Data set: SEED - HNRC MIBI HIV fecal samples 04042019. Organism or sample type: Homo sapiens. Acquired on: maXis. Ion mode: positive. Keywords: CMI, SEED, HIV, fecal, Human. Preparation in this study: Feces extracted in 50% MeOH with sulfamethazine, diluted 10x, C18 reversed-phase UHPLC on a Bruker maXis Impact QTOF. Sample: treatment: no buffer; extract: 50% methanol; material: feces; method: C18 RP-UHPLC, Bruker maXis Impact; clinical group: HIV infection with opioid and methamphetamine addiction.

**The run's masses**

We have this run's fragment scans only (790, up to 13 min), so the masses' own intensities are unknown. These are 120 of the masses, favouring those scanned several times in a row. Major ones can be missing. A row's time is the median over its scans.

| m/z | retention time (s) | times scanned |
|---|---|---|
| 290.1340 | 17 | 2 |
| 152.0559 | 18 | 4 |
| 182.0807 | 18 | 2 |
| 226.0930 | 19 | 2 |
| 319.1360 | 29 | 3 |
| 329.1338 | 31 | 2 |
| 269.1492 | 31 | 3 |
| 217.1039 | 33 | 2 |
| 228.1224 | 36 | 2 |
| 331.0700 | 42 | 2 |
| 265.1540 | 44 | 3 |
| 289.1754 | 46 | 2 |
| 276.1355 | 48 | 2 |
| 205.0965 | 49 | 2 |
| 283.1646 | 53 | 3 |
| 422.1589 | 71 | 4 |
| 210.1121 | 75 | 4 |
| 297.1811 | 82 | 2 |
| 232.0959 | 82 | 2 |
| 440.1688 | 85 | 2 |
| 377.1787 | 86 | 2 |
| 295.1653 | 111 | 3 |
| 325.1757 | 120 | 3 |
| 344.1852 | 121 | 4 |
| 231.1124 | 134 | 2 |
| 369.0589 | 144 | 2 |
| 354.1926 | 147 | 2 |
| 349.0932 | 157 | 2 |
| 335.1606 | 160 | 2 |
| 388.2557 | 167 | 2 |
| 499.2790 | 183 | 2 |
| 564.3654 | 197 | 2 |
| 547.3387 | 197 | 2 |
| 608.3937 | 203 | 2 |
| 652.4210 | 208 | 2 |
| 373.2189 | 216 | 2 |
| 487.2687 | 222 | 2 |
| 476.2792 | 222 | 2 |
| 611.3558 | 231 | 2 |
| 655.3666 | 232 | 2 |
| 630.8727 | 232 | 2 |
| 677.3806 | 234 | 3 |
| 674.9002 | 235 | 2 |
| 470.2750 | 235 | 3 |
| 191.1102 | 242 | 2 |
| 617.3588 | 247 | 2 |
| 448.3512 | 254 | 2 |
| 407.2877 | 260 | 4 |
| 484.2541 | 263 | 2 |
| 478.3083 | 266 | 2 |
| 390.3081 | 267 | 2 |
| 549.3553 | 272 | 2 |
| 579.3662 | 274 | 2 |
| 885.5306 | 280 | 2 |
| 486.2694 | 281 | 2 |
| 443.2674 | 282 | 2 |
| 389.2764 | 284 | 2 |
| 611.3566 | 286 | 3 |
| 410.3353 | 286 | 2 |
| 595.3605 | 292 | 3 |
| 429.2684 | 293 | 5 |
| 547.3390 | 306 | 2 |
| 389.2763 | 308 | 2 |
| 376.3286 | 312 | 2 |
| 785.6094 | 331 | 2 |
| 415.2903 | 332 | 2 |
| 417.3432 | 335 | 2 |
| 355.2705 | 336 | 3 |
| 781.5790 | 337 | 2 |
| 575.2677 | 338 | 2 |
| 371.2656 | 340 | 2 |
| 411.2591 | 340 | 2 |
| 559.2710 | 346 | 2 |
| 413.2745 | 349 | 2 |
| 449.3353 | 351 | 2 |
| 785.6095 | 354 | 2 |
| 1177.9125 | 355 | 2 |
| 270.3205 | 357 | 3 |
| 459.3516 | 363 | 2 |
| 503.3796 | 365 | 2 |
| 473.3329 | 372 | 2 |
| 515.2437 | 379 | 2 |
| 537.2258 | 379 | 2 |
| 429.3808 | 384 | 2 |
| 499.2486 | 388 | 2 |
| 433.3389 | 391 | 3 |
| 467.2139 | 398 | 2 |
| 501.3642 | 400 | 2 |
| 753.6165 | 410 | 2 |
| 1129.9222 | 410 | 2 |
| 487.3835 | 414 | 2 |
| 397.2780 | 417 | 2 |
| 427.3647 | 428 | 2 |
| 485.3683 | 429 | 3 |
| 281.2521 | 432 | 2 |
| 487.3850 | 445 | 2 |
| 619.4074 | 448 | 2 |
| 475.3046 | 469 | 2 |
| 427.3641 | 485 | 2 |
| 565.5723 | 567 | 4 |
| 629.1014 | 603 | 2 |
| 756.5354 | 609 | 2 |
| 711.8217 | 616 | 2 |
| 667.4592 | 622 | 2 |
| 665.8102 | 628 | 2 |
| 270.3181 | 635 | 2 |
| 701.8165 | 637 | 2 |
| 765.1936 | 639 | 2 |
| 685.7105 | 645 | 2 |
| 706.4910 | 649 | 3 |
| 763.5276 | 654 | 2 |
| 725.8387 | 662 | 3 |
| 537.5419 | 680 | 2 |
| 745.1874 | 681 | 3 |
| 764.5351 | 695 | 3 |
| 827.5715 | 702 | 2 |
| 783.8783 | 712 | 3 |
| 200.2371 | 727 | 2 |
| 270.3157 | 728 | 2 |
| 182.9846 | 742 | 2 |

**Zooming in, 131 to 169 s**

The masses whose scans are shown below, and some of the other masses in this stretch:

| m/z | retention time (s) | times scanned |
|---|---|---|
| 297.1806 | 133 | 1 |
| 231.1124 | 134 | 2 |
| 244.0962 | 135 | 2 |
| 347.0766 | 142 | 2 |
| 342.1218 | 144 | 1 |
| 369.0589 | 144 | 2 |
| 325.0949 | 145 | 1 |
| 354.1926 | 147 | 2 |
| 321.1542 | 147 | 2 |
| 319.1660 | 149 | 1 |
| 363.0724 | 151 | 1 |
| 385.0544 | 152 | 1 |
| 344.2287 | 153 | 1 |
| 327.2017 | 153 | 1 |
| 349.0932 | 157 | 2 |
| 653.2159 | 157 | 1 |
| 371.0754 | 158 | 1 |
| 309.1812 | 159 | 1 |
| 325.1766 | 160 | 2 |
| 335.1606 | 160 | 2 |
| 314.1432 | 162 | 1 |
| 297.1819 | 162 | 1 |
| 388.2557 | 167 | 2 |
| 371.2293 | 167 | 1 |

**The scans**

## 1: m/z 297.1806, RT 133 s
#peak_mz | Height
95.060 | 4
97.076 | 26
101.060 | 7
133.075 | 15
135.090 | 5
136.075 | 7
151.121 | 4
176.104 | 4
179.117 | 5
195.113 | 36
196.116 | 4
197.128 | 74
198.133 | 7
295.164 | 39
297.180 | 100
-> Best ion formula, uncertain: C15H25N2O4+.
Assigned peaks:
95.060 C5H7N2+
97.076 C5H9N2+
101.060 C5H9O2+
133.075 C8H9N2+
135.090 C8H11N2+
136.075 C8H10NO+
179.117 C10H15N2O+
195.113 C10H15N2O2+
197.128 C10H17N2O2+
297.180 precursor

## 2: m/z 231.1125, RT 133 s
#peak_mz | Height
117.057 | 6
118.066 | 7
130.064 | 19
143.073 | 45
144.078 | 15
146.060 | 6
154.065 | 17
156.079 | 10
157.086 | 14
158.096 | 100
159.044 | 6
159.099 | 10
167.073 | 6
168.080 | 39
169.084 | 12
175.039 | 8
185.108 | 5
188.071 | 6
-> Level 2: Tetrahydroharman-3-carboxylic acid | C13H14N2O2 | [M+H]+ | c12c([nH]c3ccccc13)C(C)NC(C(=O)O)C2. Compound class: Alkaloids and derivatives / Harmala alkaloids.
Assigned peaks:
130.064 C9H8N+ indolylmethyl (quinolinium)
146.060 C9H8NO+
154.065 C11H8N+
158.096 C11H12N+
168.080 C12H10N+
188.071 C11H10NO2+

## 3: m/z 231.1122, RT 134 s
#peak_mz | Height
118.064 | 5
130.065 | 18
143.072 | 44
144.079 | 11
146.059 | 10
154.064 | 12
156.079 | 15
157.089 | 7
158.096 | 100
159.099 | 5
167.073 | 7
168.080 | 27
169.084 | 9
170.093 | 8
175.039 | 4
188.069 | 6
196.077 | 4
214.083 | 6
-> Putatively Tetrahydroharman-3-carboxylic acid (C13H14N2O2, [M+H]+): c1cccc2c3c([nH]c12)C(C)NC(C(=O)O)C3. Class: Alkaloids and derivatives / Harmala alkaloids.
Assigned peaks:
118.064 C8H8N+
130.065 C9H8N+ indolylmethyl (quinolinium)
146.059 C9H8NO+
154.064 C11H8N+
158.096 C11H12N+
168.080 C12H10N+
188.069 C11H10NO2+
196.077 C13H10NO+

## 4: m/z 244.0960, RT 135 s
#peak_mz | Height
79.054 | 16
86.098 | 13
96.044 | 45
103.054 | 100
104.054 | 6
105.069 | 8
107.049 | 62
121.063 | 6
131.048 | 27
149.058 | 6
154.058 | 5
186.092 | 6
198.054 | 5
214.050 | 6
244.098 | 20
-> Composition C14H14NO3+; not identified further.
Assigned peaks:
79.054 C6H7+
96.044 C5H6NO+
103.054 C8H7+
105.069 C8H9+
107.049 C7H7O+
121.063 C8H9O+
131.048 C9H7O+
186.092 C12H12NO+
198.054 C12H8NO2+
214.050 C12H8NO3+
244.098 precursor

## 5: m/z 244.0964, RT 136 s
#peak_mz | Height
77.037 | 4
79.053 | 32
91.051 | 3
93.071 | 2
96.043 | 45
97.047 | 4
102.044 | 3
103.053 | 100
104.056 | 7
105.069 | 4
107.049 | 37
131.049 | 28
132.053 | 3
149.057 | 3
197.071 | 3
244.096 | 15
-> Composition C14H14NO3+; not identified further.
Assigned peaks:
79.053 C6H7+
96.043 C5H6NO+
103.053 C8H7+
105.069 C8H9+
107.049 C7H7O+
131.049 C9H7O+
244.096 precursor

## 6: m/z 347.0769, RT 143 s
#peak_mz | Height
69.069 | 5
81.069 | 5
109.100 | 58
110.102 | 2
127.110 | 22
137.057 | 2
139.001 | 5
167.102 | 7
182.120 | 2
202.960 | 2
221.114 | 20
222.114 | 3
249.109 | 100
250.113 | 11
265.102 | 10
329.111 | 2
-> C12H20NaO8S+; most likely C12H20O8S as [M+Na]+. No structure assigned.
Assigned peaks:
69.069 C5H9+
81.069 C6H9+
127.110 C8H15O+
221.114 C11H18NaO3+
249.109 C12H18NaO4+

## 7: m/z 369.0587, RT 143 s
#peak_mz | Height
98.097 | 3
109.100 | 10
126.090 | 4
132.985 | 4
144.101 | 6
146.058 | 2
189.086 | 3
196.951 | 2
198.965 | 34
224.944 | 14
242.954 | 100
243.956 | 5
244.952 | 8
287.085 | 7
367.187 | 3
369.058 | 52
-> Comes out with scan 6, and together they fit one molecule, C12H20O8S, as [M+Na]+ there and [M+2Na-H]+ here. Going by this scan only: Likely inorganic or metal-containing ion.

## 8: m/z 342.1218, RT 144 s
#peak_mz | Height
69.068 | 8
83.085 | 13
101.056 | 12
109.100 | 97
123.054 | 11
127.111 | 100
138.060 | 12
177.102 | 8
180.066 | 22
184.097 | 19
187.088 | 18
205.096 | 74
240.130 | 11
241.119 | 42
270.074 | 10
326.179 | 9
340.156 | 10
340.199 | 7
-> Elutes with scan 6, and together they fit one molecule, C12H20O8S, as [M+Na]+ there and [M+NH4]+ here. That would make the ion C12H24NO8S+.
Assigned peaks:
69.068 C5H9+
83.085 C6H11+
109.100 C8H13+
127.111 C8H15O+
180.066 C9H10NO3+
184.097 C9H14NO3+

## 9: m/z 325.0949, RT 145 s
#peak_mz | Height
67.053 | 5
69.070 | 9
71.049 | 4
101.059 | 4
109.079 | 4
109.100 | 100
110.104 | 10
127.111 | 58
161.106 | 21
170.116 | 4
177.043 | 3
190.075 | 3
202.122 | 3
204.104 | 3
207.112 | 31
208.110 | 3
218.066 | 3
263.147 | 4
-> Appears at about the same time as scan 6, and the two masses fit one molecule, C12H20O8S, as [M+Na]+ there and [M+H]+ here. That would make the ion C12H21O8S+.
Assigned peaks:
67.053 C5H7+
69.070 C5H9+
71.049 C4H7O+
109.100 C8H13+
127.111 C8H15O+

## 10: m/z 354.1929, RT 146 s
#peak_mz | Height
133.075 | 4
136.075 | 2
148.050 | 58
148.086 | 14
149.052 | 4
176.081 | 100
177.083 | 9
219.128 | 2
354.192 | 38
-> C19H24N5O2+; most likely C19H23N5O2 as [M+H]+. No structure assigned. Class: Diazinanes.
Assigned peaks:
133.075 C8H9N2+
148.050 C7H6N3O+
148.086 C8H10N3+
176.081 C9H10N3O+
354.192 precursor
Possible structures for C19H23N5O2 [M+H]+ (probability):
O=c1n(CCCN2CCN(c3cccc(O)c3)CC2)nc2ccccn12 (in silico), p=9%
O=c1n(CCCN2CCN(c3ccc(O)cc3)CC2)nc2ccccn12 (in silico), p=4%
O=c1n(CCCN2CCN(c3ccccc3O)CC2)nc2ccccn12 (in silico), p=3%
not listed, p=84%

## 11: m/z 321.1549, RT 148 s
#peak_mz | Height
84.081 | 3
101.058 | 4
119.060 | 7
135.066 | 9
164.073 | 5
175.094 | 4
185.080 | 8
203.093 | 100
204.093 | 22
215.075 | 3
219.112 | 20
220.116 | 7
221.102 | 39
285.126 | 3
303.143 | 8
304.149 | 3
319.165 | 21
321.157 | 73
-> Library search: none. Formula candidates: C15H21N4O4+, score 0.12.

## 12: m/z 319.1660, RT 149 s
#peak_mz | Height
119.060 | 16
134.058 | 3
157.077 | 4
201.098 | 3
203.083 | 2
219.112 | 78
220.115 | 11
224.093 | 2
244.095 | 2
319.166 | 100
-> Best ion formula, uncertain: C17H23N2O4+. This scan alone may not settle the call.
Assigned peaks:
119.060 C7H7N2+
157.077 C10H9N2+
219.112 C12H15N2O2+
319.166 precursor

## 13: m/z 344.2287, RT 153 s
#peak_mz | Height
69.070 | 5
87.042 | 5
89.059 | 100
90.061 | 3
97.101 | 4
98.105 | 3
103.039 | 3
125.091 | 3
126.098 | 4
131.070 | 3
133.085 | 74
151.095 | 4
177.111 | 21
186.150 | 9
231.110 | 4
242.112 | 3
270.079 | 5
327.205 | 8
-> heptaethylene glycol, OCCOCCOCCOCCOCCOCCOCCO; C14H30O8, [M+NH4]+. No standard was run. Class: Organooxygen compounds.
Assigned peaks:
69.070 C5H9+
89.059 C4H9O2+ (piece *CCOCCO)
133.085 C6H13O3+ (piece *CCOCCOCCO)
177.111 C8H17O4+ (piece *CCOCCOCCOCCO)
186.150 C10H20NO2+
Possible structures for C14H30O8 [M+NH4]+ (probability):
heptaethylene glycol, OCCOCCOCCOCCOCCOCCOCCO, p=92%
not listed, p=8%

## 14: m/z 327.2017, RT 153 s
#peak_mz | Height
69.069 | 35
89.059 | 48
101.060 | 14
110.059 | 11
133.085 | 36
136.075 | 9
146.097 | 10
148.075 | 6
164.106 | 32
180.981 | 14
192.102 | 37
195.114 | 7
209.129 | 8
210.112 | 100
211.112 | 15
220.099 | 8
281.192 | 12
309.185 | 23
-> Elutes with scan 13, and the two masses fit one molecule, C14H30O8, as [M+NH4]+ there and [M+H]+ here. That would make the ion C14H31O8+.

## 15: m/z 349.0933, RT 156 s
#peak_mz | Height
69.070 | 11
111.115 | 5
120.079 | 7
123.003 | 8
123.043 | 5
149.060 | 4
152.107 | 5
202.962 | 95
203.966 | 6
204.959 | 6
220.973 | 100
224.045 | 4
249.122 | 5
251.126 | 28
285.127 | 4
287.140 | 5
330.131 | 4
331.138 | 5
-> C12H22NaO8S+; most likely C12H22O8S as [M+Na]+. No structure assigned.
Assigned peaks:
69.070 C5H9+
111.115 C8H15+
123.043 C7H7O2+
149.060 C9H9O2+
202.962 C4H4NaO6S+
220.973 C4H6NaO7S+
251.126 C12H20NaO4+

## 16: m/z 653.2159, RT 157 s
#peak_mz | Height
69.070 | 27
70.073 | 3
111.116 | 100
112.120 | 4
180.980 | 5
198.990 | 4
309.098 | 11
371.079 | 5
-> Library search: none. Formula: undetermined. Fragments with one fitting formula: 111.116 C8H15+, 69.070 C5H9+.

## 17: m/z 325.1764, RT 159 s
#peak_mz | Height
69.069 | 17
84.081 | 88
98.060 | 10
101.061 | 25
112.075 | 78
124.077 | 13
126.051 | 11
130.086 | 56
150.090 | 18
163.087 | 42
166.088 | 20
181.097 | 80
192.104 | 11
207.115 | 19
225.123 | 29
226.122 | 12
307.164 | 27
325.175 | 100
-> C16H25N2O5+; most likely C16H24N2O5 as [M+H]+. No structure assigned.
Assigned peaks:
69.069 C5H9+
84.081 C5H10N+
98.060 C5H8NO+
101.061 C5H9O2+
112.075 C6H10NO+
130.086 C6H12NO2+
150.090 C9H12NO+
163.087 C9H11N2O+
181.097 C9H13N2O2+
225.123 C11H17N2O3+
226.122 C15H16NO+
307.164 C16H23N2O4+
325.175 precursor

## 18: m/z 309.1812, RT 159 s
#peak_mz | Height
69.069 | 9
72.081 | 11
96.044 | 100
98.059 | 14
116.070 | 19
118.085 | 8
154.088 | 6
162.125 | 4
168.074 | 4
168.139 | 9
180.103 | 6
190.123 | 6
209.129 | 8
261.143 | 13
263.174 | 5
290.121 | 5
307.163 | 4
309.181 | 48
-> Best ion formula, uncertain: C16H25N2O4+.
Assigned peaks:
69.069 C5H9+
72.081 C4H10N+
96.044 C5H6NO+
98.059 C5H8NO+
116.070 C5H10NO2+
118.085 C5H12NO2+
168.139 C10H18NO+
190.123 C12H16NO+
209.129 C11H17N2O2+
263.174 C15H23N2O2+
309.181 precursor

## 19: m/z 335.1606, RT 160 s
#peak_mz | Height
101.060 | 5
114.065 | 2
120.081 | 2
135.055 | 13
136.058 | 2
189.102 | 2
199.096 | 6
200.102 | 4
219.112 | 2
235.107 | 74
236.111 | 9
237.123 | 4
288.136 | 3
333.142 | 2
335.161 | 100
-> C17H23N2O5+; most likely C17H22N2O5 as [M+H]+. No structure assigned. This scan alone may not settle the call.
Assigned peaks:
101.060 C5H9O2+
135.055 C7H7N2O+
199.096 C10H15O4+
235.107 C12H15N2O3+
237.123 C12H17N2O3+
335.161 precursor

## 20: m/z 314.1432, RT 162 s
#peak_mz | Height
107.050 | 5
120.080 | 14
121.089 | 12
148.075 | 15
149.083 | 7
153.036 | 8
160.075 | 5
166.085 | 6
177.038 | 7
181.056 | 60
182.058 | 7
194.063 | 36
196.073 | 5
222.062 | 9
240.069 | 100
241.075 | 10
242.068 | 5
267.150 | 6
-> C15H24NO4S+; most likely C15H23NO4S as [M+H]+. No structure assigned.
Assigned peaks:
107.050 C7H7O+
120.080 C8H10N+
148.075 C9H10NO+
153.036 C8H9OS+
160.075 C10H10NO+
166.085 C9H12NO2+
194.063 C10H12NOS+
240.069 C11H14NO3S+

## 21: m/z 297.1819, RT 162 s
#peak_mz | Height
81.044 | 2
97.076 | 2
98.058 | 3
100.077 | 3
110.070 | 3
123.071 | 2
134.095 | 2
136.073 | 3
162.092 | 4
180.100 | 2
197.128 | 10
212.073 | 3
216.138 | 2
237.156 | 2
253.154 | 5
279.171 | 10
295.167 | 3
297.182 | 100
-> Best ion formula, uncertain: C15H25N2O4+. This scan alone may not settle the call.
Assigned peaks:
81.044 C4H5N2+
97.076 C5H9N2+
100.077 C5H10NO+
162.092 C10H12NO+
180.100 C10H14NO2+
197.128 C10H17N2O2+
216.138 C14H18NO+
253.154 C13H21N2O3+
279.171 C15H23N2O3+
297.182 precursor

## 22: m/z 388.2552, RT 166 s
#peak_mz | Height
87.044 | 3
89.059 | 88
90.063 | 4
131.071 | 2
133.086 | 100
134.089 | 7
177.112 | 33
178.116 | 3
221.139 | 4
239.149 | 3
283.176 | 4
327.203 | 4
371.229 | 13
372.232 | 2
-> Octaethylene glycol, OCCOCCOCCOCCOCCOCCOCCOCCO; C16H34O9, [M+NH4]+. No standard was run. Class: Organooxygen compounds.
Assigned peaks:
89.059 C4H9O2+ (piece *CCOCCO)
133.086 C6H13O3+ (piece *CCOCCOCCO)
177.112 C8H17O4+ (piece *CCOCCOCCOCCO)
327.203 C14H31O8+ (piece *OCCOCCOCCOCCOCCOCCOCCO)
371.229 C16H35O9+
Possible structures for C16H34O9 [M+NH4]+ (probability):
Octaethylene glycol, OCCOCCOCCOCCOCCOCCOCCOCCO, p=93%
not listed, p=7%

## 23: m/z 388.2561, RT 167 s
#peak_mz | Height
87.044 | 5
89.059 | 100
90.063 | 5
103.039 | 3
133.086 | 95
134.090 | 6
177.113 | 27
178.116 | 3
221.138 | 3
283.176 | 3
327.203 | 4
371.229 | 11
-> Octaethylene glycol, OCCOCCOCCOCCOCCOCCOCCOCCO; C16H34O9, [M+NH4]+. No standard was run. Class: Organooxygen compounds.
Assigned peaks:
87.044 C4H7O2+
89.059 C4H9O2+ (piece *CCOCCO)
133.086 C6H13O3+ (piece *CCOCCOCCO)
177.113 C8H17O4+ (piece *CCOCCOCCOCCO)
371.229 C16H35O9+
Possible structures for C16H34O9 [M+NH4]+ (probability):
Octaethylene glycol, OCCOCCOCCOCCOCCOCCOCCOCCO, p=93%
not listed, p=7%

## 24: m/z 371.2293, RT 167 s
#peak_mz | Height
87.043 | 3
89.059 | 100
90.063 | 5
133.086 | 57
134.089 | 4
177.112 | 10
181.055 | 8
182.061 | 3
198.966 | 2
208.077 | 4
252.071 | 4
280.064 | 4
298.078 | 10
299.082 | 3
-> Elutes with scan 22, and together they fit one molecule, C16H34O9, as [M+NH4]+ there and [M+H]+ here. [M+H]+ of C16H34O9; best candidate, uncertain: Octaethylene glycol, OCCOCCOCCOCCOCCOCCOCCOCCO. This scan alone may not settle the call.
Assigned peaks:
89.059 C4H9O2+
133.086 C6H13O3+
177.112 C8H17O4+
Possible structures for C16H34O9 [M+H]+ (probability):
Octaethylene glycol, OCCOCCOCCOCCOCCOCCOCCOCCO, p=64%
not listed, p=36%

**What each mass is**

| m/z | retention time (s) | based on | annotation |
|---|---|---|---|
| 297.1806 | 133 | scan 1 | tentatively C15H25N2O4+ |
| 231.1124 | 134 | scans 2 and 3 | putatively Tetrahydroharman-3-carboxylic acid, C13H14N2O2 [M+H]+ |
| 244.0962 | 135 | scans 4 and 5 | C14H14NO3+ |
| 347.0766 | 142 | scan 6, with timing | probably [M+Na]+ of the molecule that gives 325.0949 (C12H20O8S) |
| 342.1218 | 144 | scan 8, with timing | probably [M+NH4]+ of the molecule that gives 325.0949 (C12H20O8S) |
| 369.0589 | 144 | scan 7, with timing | probably [M+2Na-H]+ of the molecule that gives 325.0949 (C12H20O8S) |
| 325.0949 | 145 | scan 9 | probably C12H20O8S [M+H]+ |
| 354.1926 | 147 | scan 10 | probably C19H23N5O2 [M+H]+ |
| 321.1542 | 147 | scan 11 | no label |
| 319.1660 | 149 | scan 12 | tentatively C17H23N2O4+ |
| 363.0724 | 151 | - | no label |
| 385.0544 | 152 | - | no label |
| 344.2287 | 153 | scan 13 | heptaethylene glycol, C14H30O8 [M+NH4]+, usually a lab contaminant |
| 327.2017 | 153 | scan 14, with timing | probably [M+H]+ of the molecule that gives 344.2287 (heptaethylene glycol), usually a lab contaminant |
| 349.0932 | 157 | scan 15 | probably C12H22O8S [M+Na]+ |
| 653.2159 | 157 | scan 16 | no label |
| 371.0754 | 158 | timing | probably [M+2Na-H]+ of the molecule that gives 349.0932 (C12H22O8S) |
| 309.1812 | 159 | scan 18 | tentatively C16H25N2O4+ |
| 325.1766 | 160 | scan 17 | probably C16H24N2O5 [M+H]+ |
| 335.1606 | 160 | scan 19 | probably C17H22N2O5 [M+H]+ |
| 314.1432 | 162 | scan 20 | probably C15H23NO4S [M+H]+ |
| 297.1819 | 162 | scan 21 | tentatively C15H25N2O4+ |
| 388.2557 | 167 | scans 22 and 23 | Octaethylene glycol, C16H34O9 [M+NH4]+, usually a lab contaminant |
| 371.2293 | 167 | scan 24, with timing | probably [M+H]+ of the molecule that gives 388.2557 (Octaethylene glycol), usually a lab contaminant |

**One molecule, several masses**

- At 145 s, 4 masses probably come from one molecule, C12H20O8S: 325.0949 [M+H]+, 347.0766 [M+Na]+, 342.1218 [M+NH4]+ and 369.0589 [M+2Na-H]+.
- At 153 s, 2 masses probably come from one molecule, heptaethylene glycol (C14H30O8), usually a lab contaminant: 344.2287 [M+NH4]+ and 327.2017 [M+H]+.
- At 157 s, 2 masses probably come from one molecule, C12H22O8S: 349.0932 [M+Na]+ and 371.0754 [M+2Na-H]+.
- At 167 s, 2 masses probably come from one molecule, Octaethylene glycol (C16H34O9), usually a lab contaminant: 388.2557 [M+NH4]+ and 371.2293 [M+H]+.